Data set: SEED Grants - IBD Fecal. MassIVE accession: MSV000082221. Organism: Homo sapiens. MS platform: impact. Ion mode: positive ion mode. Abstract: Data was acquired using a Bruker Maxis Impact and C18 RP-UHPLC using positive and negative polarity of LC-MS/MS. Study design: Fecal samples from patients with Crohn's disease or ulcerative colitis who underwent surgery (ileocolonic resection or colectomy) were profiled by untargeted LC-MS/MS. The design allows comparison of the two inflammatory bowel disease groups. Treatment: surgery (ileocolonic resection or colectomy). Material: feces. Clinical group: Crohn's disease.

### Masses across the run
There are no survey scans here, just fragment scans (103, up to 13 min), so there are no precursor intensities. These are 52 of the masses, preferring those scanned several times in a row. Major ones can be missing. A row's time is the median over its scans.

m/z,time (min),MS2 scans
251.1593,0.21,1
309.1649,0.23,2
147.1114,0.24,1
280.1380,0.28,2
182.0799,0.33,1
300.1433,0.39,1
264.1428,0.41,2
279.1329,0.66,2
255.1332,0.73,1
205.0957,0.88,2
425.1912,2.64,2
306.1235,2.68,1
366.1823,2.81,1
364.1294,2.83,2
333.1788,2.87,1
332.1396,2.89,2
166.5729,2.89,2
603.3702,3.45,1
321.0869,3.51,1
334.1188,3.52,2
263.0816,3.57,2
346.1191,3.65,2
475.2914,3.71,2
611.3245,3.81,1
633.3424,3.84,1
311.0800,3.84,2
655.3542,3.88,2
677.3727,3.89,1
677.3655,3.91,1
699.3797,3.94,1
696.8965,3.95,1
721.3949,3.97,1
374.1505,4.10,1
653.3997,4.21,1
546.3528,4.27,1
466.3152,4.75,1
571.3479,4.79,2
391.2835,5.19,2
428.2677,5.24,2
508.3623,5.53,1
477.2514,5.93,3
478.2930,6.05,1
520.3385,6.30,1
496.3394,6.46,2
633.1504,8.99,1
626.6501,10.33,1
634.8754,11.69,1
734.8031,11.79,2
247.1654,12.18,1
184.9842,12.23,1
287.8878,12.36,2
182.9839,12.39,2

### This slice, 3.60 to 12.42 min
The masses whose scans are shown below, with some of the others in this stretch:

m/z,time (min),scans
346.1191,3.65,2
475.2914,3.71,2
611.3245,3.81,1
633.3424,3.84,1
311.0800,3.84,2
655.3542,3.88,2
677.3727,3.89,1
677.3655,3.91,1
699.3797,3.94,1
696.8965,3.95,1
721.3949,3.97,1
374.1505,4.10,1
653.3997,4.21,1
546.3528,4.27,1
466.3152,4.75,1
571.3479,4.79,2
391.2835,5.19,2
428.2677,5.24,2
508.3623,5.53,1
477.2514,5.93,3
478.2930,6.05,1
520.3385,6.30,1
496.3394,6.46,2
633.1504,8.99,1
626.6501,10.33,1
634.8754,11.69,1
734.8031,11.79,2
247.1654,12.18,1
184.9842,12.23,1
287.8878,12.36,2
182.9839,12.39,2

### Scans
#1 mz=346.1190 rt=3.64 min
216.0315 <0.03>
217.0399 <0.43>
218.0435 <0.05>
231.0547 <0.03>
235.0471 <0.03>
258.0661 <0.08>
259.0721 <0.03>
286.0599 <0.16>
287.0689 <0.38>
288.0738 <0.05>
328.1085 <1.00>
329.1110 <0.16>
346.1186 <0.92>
Likely 3-oxociprofloxacin, O=C1CN(c2cc3c(cc2F)c(=O)c(C(=O)O)cn3C2CC2)CCN1 (C17H16FN3O4, [M+H]+). Likely class: Quinolines and derivatives.
Possible structures for C17H16FN3O4 [M+H]+ (probability):
  3-oxociprofloxacin, O=C1CN(c2cc3c(cc2F)c(=O)c(C(=O)O)cn3C2CC2)CCN1, p=0.72
  something else, p=0.28

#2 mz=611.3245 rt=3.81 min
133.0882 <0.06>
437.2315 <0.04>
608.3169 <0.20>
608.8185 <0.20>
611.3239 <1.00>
Tentative composition C33H45N4O7+. The selected precursor is its M+2 isotope peak.

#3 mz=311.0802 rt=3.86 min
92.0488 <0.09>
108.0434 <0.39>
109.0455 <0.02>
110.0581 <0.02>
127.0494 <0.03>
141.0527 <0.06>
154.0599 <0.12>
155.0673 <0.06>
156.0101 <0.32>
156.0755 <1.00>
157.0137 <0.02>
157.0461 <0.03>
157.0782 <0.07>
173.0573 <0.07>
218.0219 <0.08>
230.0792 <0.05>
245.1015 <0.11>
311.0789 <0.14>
Likely Sulfadimethoxine, COc1cc(NS(=O)(=O)c2ccc(N)cc2)nc(OC)n1 (C12H14N4O4S, [M+H]+).
Possible structures for C12H14N4O4S [M+H]+ (probability):
  Sulfadimethoxine, COc1cc(NS(=O)(=O)c2ccc(N)cc2)nc(OC)n1, p=0.79
  sulphamoprine, COc1cc(OC)nc(NS(=O)(=O)c2ccc(N)cc2)n1, p=0.09
  Sulfadoxine, COc1ncnc(NS(=O)(=O)c2ccc(N)cc2)c1OC, p=0.05
  something else, p=0.07

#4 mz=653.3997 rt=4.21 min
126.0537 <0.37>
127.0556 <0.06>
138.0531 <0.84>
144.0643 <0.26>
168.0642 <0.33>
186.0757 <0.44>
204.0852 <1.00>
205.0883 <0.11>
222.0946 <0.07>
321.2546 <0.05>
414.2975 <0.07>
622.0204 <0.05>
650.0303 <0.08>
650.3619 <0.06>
Tentatively CC(=O)NC1C(OC2CCC3(C)C(C2)CC(O)C2C3CCC3(C)C(C(C)CCC(=O)NCC(=O)O)CCC23)OC(CO)C(O)C1O or a related isomer (C34H56N2O10, [M+H]+). Likely class: Steroids and steroid derivatives.

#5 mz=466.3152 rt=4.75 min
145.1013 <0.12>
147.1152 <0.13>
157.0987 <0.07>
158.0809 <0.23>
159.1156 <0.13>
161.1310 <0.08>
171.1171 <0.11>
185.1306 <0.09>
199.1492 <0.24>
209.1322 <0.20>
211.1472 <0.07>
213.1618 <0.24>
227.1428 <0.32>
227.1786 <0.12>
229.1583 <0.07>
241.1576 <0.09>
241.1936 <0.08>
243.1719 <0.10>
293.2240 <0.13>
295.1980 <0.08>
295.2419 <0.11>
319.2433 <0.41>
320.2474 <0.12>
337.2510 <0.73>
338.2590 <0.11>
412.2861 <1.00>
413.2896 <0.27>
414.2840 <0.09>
The ion is C26H44NO6+. A better scan would help confirm this.

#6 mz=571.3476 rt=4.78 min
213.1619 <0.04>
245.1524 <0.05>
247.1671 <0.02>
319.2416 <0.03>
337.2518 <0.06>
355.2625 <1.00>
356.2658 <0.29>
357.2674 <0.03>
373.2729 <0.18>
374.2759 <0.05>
The ion is C30H51O10+. Some main peaks are unassigned, so the spectrum may be mixed.

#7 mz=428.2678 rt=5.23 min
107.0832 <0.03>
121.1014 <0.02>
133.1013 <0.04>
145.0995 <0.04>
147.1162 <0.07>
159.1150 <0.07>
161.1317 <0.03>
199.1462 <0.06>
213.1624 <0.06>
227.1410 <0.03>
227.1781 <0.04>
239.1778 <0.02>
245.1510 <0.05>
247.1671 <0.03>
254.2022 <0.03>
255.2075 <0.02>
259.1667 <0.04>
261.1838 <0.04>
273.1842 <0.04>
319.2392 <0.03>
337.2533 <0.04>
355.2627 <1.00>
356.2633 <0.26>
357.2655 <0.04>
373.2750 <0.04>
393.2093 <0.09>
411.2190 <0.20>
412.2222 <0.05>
By mass alone: 159.1150 C12H15+, 147.1162 C11H15+.

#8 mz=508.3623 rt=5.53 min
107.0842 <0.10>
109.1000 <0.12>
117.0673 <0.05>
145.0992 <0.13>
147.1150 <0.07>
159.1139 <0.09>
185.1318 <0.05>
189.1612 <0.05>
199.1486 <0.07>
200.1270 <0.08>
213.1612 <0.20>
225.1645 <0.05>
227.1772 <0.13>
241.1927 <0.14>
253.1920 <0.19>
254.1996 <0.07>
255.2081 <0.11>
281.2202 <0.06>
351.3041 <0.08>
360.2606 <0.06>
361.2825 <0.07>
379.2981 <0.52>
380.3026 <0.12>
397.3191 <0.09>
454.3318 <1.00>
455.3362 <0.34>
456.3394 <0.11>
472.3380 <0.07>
Ion C29H50NO6+, likely [M+H]+ of C29H49NO6; structure open. Likely class: Steroids and steroid derivatives.
Possible structures for C29H49NO6 [M+H]+ (probability):
  CC(CCCC(C)C1CCC2C3C(O)CC4CC(O)CCC4(C)C3CC(O)C12C)C(=O)NCC(=O)O (in silico), p=0.16
  something else, p=0.84

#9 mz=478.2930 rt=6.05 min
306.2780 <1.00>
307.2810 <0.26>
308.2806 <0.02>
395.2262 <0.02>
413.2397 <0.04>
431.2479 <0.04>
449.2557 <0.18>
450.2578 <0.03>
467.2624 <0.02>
Tentatively GP-NAE 18:2, CCCCCC=CCC=CCCCCCCCC(=O)NCCOP(=O)(O)OCC(O)CO or a related isomer (C23H44NO7P, [M+H]+). Likely class: Glycerophospholipids.

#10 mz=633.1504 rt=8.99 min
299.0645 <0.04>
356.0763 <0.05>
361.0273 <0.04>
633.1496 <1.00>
Likely siloxane background ion. A better scan would help confirm this.

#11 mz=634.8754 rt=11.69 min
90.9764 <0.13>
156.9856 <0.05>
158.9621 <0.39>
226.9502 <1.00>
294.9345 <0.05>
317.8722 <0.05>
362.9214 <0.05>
Likely salt cluster ion.

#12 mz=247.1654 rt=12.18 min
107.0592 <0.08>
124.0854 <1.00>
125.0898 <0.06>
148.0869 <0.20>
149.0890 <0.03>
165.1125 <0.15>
Tentative composition C12H19N6+.

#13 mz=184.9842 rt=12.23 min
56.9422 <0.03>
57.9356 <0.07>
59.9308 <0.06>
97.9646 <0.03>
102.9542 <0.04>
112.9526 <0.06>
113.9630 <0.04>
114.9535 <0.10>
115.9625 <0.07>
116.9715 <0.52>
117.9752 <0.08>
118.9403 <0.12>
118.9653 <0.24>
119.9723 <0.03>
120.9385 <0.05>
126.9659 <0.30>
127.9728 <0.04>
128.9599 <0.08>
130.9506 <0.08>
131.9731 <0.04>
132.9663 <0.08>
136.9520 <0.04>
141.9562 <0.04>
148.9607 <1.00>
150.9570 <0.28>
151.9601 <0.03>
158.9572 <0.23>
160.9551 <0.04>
Likely inorganic or metal-containing ion.

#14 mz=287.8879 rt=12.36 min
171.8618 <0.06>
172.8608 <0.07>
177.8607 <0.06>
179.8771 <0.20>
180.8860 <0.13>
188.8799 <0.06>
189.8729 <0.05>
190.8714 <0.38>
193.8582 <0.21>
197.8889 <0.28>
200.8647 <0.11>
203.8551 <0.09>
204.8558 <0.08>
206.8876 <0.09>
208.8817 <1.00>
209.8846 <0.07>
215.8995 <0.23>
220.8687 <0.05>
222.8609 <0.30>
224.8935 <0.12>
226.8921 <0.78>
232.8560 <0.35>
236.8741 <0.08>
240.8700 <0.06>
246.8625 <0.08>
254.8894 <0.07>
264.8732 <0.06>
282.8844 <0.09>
Likely inorganic or metal-containing ion.

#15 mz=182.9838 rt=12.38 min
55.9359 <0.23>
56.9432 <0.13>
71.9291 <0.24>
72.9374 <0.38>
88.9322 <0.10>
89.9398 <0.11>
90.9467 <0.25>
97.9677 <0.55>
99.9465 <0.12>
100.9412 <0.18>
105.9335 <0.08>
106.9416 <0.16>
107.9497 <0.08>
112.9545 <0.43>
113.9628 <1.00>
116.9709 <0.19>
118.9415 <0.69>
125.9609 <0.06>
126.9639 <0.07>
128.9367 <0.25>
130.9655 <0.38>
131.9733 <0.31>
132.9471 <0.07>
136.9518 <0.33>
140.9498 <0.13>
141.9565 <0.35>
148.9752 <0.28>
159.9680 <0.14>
Likely inorganic or metal-containing ion.

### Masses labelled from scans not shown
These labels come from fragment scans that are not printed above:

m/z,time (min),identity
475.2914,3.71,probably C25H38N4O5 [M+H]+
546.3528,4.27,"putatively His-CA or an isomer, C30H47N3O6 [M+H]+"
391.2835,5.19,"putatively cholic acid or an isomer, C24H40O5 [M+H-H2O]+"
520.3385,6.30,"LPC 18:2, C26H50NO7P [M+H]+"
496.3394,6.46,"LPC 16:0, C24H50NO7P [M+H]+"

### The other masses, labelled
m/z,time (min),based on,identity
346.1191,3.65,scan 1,"likely 3-oxociprofloxacin, C17H16FN3O4 [M+H]+"
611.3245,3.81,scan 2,perhaps an isotope peak of C33H45N4O7+
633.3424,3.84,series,"probably a PEG-type polymer or detergent, one of a series 44.026 Da apart in neutral mass"
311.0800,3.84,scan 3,"likely Sulfadimethoxine, C12H14N4O4S [M+H]+, often an added standard"
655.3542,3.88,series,"probably a PEG-type polymer or detergent, one of a series 44.026 Da apart in neutral mass"
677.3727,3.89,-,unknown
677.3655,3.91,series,"probably a PEG-type polymer or detergent, one of a series 44.026 Da apart in neutral mass"
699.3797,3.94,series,"probably a PEG-type polymer or detergent, one of a series 44.026 Da apart in neutral mass"
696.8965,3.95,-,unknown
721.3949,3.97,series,"probably a PEG-type polymer or detergent, one of a series 44.026 Da apart in neutral mass"
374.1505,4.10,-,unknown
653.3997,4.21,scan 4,"tentatively CC(=O)NC1C(OC2CCC3(C)C(C2)CC(O)C2C3CCC3(C)C(C(C)CCC(=O)NCC(=O)O)CCC23)OC(CO)C(O)C1O or an isomer, C34H56N2O10 [M+H]+"
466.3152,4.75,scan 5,probably C26H44NO6+
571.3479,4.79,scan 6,probably C30H51O10+ (the spectrum may be mixed)
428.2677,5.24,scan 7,unknown
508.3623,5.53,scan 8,probably C29H49NO6 [M+H]+
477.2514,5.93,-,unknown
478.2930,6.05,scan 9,"tentatively GP-NAE 18:2 or an isomer, C23H44NO7P [M+H]+"
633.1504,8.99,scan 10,probably a siloxane background ion
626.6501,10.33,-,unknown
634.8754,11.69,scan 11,probably a salt cluster ion
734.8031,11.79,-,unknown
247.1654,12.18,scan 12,tentatively C12H19N6+
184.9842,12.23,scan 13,probably an inorganic or metal-containing ion
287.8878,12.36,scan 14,probably an inorganic or metal-containing ion
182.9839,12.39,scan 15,probably an inorganic or metal-containing ion